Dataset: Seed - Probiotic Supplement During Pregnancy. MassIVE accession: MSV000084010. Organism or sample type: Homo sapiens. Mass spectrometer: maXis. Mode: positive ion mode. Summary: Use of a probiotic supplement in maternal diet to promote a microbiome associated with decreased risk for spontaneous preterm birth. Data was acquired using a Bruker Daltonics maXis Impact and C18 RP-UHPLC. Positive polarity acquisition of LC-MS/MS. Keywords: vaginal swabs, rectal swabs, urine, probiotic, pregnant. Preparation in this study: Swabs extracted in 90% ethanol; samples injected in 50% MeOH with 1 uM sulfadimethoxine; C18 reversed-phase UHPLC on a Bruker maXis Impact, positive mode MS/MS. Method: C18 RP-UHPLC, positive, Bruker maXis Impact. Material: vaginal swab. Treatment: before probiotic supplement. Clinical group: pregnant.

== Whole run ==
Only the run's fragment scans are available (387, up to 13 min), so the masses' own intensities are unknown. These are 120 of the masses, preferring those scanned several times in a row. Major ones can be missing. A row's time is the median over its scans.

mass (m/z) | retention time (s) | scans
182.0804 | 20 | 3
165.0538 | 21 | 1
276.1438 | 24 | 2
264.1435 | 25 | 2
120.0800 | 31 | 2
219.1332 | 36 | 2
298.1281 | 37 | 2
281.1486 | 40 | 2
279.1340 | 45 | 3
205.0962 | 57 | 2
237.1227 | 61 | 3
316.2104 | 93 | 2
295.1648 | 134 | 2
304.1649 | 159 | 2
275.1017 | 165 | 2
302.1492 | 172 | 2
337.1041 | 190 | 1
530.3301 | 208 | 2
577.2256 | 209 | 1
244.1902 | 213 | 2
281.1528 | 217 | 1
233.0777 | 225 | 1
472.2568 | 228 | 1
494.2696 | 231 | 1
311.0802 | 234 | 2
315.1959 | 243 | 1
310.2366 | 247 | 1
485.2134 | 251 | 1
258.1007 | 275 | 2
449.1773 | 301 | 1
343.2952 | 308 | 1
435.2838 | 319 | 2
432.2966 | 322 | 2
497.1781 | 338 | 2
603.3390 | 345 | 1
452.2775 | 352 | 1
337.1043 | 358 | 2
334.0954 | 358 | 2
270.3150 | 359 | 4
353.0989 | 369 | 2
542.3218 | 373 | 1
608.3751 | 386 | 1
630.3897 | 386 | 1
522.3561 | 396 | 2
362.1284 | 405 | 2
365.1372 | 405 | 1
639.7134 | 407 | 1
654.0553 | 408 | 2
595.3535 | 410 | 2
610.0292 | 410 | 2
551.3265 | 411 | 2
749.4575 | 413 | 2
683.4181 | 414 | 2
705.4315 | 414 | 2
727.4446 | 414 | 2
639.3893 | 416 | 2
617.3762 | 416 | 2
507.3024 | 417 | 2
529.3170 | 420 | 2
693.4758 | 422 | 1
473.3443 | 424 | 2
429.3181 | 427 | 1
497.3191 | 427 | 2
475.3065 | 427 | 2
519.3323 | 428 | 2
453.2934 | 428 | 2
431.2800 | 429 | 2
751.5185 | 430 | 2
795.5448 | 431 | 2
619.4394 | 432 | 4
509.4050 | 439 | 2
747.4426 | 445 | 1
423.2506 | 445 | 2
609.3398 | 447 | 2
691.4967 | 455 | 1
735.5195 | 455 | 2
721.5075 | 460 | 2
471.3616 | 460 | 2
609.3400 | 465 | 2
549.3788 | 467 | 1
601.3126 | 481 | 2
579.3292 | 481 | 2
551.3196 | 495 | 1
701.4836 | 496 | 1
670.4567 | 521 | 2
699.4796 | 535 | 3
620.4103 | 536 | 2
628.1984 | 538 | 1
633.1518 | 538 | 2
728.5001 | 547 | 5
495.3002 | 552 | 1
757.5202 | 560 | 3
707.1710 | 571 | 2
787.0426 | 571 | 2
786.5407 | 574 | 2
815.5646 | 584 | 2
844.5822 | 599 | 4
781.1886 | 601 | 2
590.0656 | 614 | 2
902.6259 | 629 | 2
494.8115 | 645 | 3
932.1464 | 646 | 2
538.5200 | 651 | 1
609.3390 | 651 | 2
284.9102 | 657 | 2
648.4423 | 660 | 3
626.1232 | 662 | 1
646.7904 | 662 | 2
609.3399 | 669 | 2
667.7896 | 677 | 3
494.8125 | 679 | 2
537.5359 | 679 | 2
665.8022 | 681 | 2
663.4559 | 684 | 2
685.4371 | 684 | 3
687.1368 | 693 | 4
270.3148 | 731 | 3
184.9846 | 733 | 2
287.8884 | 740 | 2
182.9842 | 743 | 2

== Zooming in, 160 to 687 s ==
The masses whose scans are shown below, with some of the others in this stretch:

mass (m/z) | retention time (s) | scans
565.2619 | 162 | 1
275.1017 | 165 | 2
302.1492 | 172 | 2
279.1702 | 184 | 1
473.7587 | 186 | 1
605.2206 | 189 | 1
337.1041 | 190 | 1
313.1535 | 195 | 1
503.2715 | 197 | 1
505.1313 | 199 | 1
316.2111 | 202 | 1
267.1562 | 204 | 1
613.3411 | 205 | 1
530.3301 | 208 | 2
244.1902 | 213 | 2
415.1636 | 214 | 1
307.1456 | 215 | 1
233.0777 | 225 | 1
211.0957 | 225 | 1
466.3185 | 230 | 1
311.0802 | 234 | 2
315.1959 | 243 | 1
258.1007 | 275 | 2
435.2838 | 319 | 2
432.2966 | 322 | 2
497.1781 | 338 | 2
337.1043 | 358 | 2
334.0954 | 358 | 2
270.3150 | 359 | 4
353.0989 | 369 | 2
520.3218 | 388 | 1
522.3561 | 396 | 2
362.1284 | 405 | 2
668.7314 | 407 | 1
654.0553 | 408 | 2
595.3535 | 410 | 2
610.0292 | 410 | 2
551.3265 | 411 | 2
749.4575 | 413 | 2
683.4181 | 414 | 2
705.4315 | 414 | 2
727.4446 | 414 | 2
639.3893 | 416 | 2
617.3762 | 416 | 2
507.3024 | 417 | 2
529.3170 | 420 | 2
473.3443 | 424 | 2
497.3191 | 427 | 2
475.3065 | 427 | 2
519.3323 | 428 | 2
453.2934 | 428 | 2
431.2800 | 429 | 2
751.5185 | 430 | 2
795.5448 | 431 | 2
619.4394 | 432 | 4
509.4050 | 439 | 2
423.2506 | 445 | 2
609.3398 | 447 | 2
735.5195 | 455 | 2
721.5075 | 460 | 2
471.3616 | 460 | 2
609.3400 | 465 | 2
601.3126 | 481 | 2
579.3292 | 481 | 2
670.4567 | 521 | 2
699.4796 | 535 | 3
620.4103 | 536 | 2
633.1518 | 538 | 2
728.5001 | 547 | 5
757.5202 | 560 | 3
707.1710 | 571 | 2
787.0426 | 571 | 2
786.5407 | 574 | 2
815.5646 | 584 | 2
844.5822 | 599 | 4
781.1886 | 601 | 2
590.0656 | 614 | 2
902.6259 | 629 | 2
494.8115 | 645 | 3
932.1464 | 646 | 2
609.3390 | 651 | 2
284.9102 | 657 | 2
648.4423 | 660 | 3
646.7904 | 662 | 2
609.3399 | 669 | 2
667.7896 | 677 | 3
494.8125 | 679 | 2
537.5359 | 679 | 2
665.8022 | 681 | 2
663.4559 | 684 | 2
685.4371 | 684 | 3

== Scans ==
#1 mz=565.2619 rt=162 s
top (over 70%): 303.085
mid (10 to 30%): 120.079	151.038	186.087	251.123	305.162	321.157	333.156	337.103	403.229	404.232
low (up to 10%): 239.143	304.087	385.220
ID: No annotation.

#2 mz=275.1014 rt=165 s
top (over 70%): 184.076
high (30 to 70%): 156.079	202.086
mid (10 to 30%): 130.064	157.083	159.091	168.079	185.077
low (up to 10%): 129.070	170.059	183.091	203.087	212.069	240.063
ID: Formula candidates: C14H15N2O4+ 0.59. The first would be C14H14N2O4 as [M+H]+. Assuming C14H15N2O4+: peaks explained: 240.063 C14H10NO3+, 212.069 C13H10NO2+, 202.086 C12H12NO2+, 184.076 C12H10NO+, 183.091 C12H11N2+, 170.059 C11H8NO+, 168.079 C12H10N+, 159.091 C10H11N2+, 156.079 C11H10N+, 130.064 C9H8N+, 129.070 C10H9+.

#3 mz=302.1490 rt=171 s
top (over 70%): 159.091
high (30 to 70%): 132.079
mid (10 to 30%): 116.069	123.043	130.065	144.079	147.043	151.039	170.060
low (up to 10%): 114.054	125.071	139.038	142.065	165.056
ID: Likely trp-pro, NC(Cc1c[nH]c2ccccc12)C(=O)N1CCCC1C(=O)O or a close isomer (C16H19N3O3, [M+H]+). Confidence 0.82.
Peaks: 114.054 = C5H8NO2+; 116.069 = C5H10NO2+; 123.043 = C7H7O2+; 125.071 = C6H9N2O+; 130.065 = C9H8N+; 132.079 = C9H10N+; 139.038 = C7H7O3+; 142.065 = C10H8N+; 144.079 = C10H10N+; 147.043 = C9H7O2+; 151.039 = C8H7O3+; 159.091 = C10H11N2+; 170.060 = C11H8NO+

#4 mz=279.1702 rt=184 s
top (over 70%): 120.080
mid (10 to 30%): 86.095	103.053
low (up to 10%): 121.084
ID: Tentatively H-Phe-Leu-OH, CC(C)CC(NC(=O)C(N)Cc1ccccc1)C(=O)O or a related isomer (C15H22N2O3, [M+H]+). Confidence 0.55. Class: Carboxylic acids and derivatives.
Peaks: 86.095 = C5H12N+; 103.053 = C8H7+; 120.080 = C8H10N+

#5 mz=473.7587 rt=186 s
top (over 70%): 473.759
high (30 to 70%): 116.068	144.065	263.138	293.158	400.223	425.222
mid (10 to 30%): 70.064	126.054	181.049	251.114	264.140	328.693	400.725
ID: Small ions: 116.068 C5H10NO2+, 70.064 C4H8N+. Commonly read as 70.064 (proline immonium), though other structures fit.

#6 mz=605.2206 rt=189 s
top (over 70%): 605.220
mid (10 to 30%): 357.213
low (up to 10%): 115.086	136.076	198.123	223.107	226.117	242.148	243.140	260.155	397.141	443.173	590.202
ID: Tentative composition C28H38NaO13+. This scan alone may not settle the call.

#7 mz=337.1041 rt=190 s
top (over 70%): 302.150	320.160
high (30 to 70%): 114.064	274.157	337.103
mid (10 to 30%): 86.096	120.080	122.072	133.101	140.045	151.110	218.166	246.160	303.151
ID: Small ions: 133.101 C10H13+, 86.096 C5H12N+. Commonly read as 86.096 (leucine or isoleucine immonium), though other structures fit.

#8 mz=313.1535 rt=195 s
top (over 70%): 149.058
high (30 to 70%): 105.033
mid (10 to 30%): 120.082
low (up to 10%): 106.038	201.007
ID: Tentative composition C18H21N2O3+. Confidence 0.61.
Peaks: 105.033 = C7H5O+; 149.058 = C9H9O2+

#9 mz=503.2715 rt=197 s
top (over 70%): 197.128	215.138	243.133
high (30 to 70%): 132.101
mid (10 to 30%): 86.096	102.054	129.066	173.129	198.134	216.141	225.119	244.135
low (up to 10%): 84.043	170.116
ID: Tentatively CC(C)CC(N)C(=O)NC(CCC(=O)O)C(=O)NC(CCC(=O)O)C(=O)NC(CC(C)C)C(=O)O or a related isomer (C22H38N4O9, [M+H]+). Confidence 0.50.
Candidates for C22H38N4O9 [M+H]+, with the chance of each: CC(C)CC(N)C(=O)NC(CCC(=O)O)C(=O)NC(CCC(=O)O)C(=O)NC(CC(C)C)C(=O)O (15%); other (85%)
Peaks: 84.043 = C4H6NO+; 86.096 = C5H12N+; 102.054 = C4H8NO2+; 129.066 = C5H9N2O2+; 132.101 = C6H14NO2+; 170.116 = C9H16NO2+; 173.129 = C8H17N2O2+; 197.128 = C10H17N2O2+; 215.138 = C10H19N2O3+; 243.133 = C11H19N2O4+

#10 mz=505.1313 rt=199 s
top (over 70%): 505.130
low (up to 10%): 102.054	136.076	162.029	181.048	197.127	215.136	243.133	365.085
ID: Likely formula C22H26O12 ([M+Na]+, ion C22H26NaO12+). This scan alone may not settle the call. Confidence 0.92.
Candidates for C22H26O12 [M+Na]+, with the chance of each: COc1cc(OC2OC(COC(=O)c3cc(OC)c(O)c(OC)c3)C(O)C(O)C2O)ccc1O (22%); 4-Hydroxy-2-methoxyphenol 1-O-(6-O-syringoyl)glucoside, COc1cc(O)ccc1OC1OC(COC(=O)c2cc(OC)c(O)c(OC)c2)C(O)C(O)C1O (20%); other (58%)
Peaks: 181.048 = C9H9O4+; 243.133 = C14H20NaO2+; 505.130 = C22H26NaO12+ (precursor)

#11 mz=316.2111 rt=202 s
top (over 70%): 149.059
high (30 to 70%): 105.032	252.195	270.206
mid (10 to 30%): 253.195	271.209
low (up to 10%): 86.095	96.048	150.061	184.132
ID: Tentative composition C16H30NO5+. Confidence 0.71.
Peaks: 86.095 = C5H12N+; 105.032 = C7H5O+; 149.059 = C9H9O2+; 184.132 = C10H18NO2+; 252.195 = C15H26NO2+ (loss of CH2O2 + H2O); 270.206 = C15H28NO3+ (loss of CH2O2)

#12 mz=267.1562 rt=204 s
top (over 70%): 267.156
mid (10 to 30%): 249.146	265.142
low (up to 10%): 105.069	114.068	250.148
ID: Tentatively Brassylic acid, O=C(O)CCCCCCCCCCCC(=O)O or a related isomer (C13H24O4, [M+Na]+). Confidence 0.54.
Candidates for C13H24O4 [M+Na]+, with the chance of each: Brassylic acid, O=C(O)CCCCCCCCCCCC(=O)O (40%); 7-Megastigmene-3,5,6,9-tetraol, CC(O)C=CC1(O)C(C)(C)CC(O)CC1(C)O (3%); other (57%)
Peaks: 105.069 = C8H9+; 249.146 = C13H22NaO3+ (loss of H2O); 267.156 = C13H24NaO4+ (precursor)

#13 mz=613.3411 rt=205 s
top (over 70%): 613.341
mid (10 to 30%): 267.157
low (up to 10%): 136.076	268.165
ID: [M+Na]+ of C26H54O14, probably HO-PEG13-OH, OCCOCCOCCOCCOCCOCCOCCOCCOCCOCCOCCOCCOCCO. Another ion of the same compound would help confirm this. Confidence 0.71.

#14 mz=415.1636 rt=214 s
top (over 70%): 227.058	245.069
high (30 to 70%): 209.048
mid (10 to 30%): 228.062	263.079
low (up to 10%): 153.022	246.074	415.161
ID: Reads as calcium adduct ion (CaC18H31O8+). This scan alone may not settle the call. Confidence 0.69.

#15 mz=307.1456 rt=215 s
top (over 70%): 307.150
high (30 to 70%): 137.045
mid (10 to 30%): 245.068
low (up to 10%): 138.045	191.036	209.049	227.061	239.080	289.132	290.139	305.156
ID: Neutral losses: H2O to 289.132. Formula candidates: C19H19N2O2+ 0.35.

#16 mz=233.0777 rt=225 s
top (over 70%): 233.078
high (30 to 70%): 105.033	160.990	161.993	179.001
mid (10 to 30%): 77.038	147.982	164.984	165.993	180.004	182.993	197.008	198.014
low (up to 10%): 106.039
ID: Composition C11H14NaO4+; not identified further.

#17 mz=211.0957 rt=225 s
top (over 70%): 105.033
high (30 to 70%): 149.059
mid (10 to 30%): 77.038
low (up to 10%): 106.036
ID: [M+H]+ of C11H14O4, probably 2-(2-Hydroxyethoxy)ethyl benzoate, O=C(OCCOCCO)c1ccccc1. Confidence 0.75.
Candidates for C11H14O4 [M+H]+, with the chance of each: 2-(2-Hydroxyethoxy)ethyl benzoate, O=C(OCCOCCO)c1ccccc1 (75%); other (25%)
Peaks: 77.038 = C6H5+ phenyl; 105.033 = C7H5O+ benzoyl; 149.059 = C9H9O2+ (loss of C2H6O2)

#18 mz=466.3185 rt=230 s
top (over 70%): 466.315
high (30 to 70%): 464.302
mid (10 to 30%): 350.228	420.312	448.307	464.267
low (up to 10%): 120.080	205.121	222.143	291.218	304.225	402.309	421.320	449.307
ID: Neutral losses: H2O to 448.307, CH2O2 to 420.312.

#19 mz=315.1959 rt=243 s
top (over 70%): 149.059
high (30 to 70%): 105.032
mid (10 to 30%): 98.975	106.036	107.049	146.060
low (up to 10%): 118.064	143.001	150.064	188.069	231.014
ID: Tentative composition C18H28NaO3+. Another ion of the same compound would help confirm this. Confidence 0.82.
Peaks: 105.032 = C7H5O+; 107.049 = C7H7O+; 149.059 = C9H9O2+

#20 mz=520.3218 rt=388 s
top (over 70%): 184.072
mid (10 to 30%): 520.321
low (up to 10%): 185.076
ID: Formula candidates: C27H47NNaO7+ 0.18.

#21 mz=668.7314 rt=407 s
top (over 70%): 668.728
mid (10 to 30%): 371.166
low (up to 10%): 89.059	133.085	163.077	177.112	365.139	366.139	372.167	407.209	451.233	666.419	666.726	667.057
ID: Small ions: 89.059 C4H9O2+. Commonly read as 89.059 (polyethylene glycol unit), though other structures fit.

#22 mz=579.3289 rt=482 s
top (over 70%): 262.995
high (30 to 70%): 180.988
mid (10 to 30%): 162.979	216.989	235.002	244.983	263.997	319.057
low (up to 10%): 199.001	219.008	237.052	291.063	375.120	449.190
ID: Tentative composition C28H52O10P+.

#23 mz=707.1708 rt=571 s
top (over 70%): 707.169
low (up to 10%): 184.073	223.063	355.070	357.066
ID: Likely siloxane background ion. This scan alone may not settle the call. Confidence 0.93.

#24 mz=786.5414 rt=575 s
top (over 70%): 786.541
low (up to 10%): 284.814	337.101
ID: Tentative composition C44H78NNaO7P+. Another ion of the same compound would help confirm this.

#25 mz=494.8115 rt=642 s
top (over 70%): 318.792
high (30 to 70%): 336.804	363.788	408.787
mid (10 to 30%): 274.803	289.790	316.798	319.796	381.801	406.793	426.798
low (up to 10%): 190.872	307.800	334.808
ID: Likely inorganic or metal-containing ion. Confidence 0.80.

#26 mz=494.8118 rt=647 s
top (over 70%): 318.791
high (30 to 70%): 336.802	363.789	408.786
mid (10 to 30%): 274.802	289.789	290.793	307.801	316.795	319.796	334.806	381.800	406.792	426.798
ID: Likely inorganic or metal-containing ion. Confidence 0.80.

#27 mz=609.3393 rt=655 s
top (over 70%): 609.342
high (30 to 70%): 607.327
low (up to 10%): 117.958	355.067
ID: Likely siloxane background ion. This scan alone may not settle the call. Confidence 0.92.

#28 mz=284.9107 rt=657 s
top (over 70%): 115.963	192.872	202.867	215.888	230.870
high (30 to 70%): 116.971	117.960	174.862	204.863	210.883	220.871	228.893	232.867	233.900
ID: Likely inorganic or metal-containing ion. Confidence 0.80.

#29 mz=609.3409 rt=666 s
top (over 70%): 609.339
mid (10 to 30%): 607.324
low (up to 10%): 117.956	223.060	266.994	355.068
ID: Tentative composition C34H50NaO8+. This scan alone may not settle the call.

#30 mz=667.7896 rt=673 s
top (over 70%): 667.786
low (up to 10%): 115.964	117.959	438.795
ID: Likely inorganic or metal-containing ion. This scan alone may not settle the call. Confidence 0.59.

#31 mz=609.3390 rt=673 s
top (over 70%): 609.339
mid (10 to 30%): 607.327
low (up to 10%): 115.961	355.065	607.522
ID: Tentative composition C34H50NaO8+. This scan alone may not settle the call.

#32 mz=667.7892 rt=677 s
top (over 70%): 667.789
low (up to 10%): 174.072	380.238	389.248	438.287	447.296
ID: Likely inorganic or metal-containing ion. This scan alone may not settle the call. Confidence 0.53.

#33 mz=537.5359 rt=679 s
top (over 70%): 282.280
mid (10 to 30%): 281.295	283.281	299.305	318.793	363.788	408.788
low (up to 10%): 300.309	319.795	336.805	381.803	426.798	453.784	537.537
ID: Tentatively N-[2-(hexadecanoylamino)ethyl]hexadecanamide, CCCCCCCCCCCCCCCC(=O)NCCNC(=O)CCCCCCCCCCCCCCC or a related isomer (C34H68N2O2, [M+H]+). Confidence 0.65.
Peaks: 281.295 = C18H37N2+; 282.280 = C18H36NO+; 299.305 = C18H39N2O+; 537.537 = C34H69N2O2+ (precursor)

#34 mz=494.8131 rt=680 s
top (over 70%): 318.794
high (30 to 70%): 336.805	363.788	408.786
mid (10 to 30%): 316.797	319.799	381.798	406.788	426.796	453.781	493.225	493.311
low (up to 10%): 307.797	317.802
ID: Likely inorganic or metal-containing ion. Confidence 0.80.

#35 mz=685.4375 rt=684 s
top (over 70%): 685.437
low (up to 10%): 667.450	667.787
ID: Tentative composition C42H63NaO4P+. Another ion of the same compound would help confirm this.

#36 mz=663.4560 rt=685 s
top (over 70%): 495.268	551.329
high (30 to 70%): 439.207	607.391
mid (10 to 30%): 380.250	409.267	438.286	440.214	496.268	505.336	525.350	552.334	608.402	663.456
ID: Tentative composition C42H64O4P+. This scan alone may not settle the call.

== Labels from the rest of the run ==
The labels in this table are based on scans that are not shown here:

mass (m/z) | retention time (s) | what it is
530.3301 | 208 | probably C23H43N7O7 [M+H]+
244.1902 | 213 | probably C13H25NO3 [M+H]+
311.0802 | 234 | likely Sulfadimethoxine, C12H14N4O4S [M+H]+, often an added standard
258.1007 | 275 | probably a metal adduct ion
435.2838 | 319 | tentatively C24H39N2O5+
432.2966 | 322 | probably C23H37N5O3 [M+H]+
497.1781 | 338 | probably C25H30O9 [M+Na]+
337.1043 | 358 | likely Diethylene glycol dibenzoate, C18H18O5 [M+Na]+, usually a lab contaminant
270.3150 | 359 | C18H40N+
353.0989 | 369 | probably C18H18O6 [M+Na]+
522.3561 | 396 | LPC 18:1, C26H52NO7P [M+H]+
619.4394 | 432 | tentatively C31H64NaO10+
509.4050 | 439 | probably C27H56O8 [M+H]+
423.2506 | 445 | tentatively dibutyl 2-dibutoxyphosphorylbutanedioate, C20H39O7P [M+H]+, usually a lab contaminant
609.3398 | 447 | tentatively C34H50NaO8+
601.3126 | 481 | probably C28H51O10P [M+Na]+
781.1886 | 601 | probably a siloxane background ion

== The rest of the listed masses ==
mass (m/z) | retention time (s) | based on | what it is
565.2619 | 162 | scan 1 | unlabelled
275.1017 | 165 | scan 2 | unlabelled
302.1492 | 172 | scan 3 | likely trp-pro or an isomer, C16H19N3O3 [M+H]+
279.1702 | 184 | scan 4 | tentatively H-Phe-Leu-OH or an isomer, C15H22N2O3 [M+H]+
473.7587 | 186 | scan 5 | unlabelled
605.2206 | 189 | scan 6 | tentatively C28H38NaO13+
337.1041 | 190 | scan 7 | unlabelled
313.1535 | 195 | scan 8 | tentatively C18H21N2O3+
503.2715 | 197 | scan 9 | tentatively CC(C)CC(N)C(=O)NC(CCC(=O)O)C(=O)NC(CCC(=O)O)C(=O)NC(CC(C)C)C(=O)O or an isomer, C22H38N4O9 [M+H]+
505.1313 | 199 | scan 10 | probably C22H26O12 [M+Na]+
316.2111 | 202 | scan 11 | tentatively C16H30NO5+
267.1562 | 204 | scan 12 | tentatively Brassylic acid or an isomer, C13H24O4 [M+Na]+, usually a lab contaminant
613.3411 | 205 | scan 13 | likely HO-PEG13-OH, C26H54O14 [M+Na]+, usually a lab contaminant
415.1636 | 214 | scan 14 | probably a calcium adduct ion
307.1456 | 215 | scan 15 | unlabelled
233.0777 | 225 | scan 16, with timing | probably [M+Na]+ of the molecule that gives 211.0957 (likely 2-(2-Hydroxyethoxy)ethyl benzoate), usually a lab contaminant
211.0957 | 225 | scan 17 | likely 2-(2-Hydroxyethoxy)ethyl benzoate, C11H14O4 [M+H]+, usually a lab contaminant
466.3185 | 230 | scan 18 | unlabelled
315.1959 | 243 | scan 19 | tentatively C18H28NaO3+
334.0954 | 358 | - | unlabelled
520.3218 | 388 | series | likely an ethoxylated polymer, one of a series with steps of C2H4O
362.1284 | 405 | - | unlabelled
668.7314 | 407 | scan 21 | unlabelled
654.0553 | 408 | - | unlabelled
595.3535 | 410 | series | likely an ethoxylated polymer, one of a series with steps of C2H4O
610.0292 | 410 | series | likely an ethoxylated polymer, one of a series with steps of C2H4O
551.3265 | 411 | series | likely an ethoxylated polymer, one of a series with steps of C2H4O
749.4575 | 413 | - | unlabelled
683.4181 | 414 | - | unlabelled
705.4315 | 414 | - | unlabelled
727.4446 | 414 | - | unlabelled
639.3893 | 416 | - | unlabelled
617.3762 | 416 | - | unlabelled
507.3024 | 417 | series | likely an ethoxylated polymer, one of a series with steps of C2H4O
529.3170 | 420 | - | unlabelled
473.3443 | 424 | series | likely an ethoxylated polymer, one of a series with steps of C2H4O
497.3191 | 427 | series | likely an ethoxylated polymer, one of a series with steps of C2H4O
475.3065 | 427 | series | likely an ethoxylated polymer, one of a series with steps of C2H4O
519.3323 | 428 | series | likely an ethoxylated polymer, one of a series with steps of C2H4O
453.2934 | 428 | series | likely an ethoxylated polymer, one of a series with steps of C2H4O
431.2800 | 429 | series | likely an ethoxylated polymer, one of a series with steps of C2H4O
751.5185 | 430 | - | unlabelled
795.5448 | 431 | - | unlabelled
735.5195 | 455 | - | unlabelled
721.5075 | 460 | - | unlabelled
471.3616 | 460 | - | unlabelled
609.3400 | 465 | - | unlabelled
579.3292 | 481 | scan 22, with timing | probably [M+H]+ of the molecule that gives 601.3126 (C28H51O10P)
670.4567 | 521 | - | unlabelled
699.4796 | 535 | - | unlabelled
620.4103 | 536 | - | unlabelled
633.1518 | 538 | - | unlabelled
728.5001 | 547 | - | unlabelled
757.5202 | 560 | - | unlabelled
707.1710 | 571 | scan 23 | probably a siloxane background ion
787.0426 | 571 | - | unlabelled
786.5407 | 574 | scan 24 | tentatively C44H78NNaO7P+
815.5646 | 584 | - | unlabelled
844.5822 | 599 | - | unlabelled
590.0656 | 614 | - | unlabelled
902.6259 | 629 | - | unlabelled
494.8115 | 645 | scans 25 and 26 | probably an inorganic or metal-containing ion
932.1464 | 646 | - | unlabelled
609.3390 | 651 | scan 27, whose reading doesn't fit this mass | unlabelled
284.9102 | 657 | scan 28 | probably an inorganic or metal-containing ion
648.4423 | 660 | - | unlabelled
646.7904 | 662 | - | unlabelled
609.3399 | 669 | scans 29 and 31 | tentatively C34H50NaO8+
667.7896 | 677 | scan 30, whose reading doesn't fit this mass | unlabelled
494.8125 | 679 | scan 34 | probably an inorganic or metal-containing ion
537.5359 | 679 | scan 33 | tentatively N-[2-(hexadecanoylamino)ethyl]hexadecanamide or an isomer, C34H68N2O2 [M+H]+, usually a lab contaminant
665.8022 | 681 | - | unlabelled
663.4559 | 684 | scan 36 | tentatively C42H64O4P+
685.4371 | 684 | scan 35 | tentatively C42H63NaO4P+

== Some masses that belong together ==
- At 225 s, 2 masses probably come from one molecule, likely 2-(2-Hydroxyethoxy)ethyl benzoate (C11H14O4), usually a lab contaminant: 211.0957 [M+H]+ and 233.0777 [M+Na]+.
- At 481 s, 2 masses probably come from one molecule, C28H51O10P: 601.3126 [M+Na]+ and 579.3292 [M+H]+.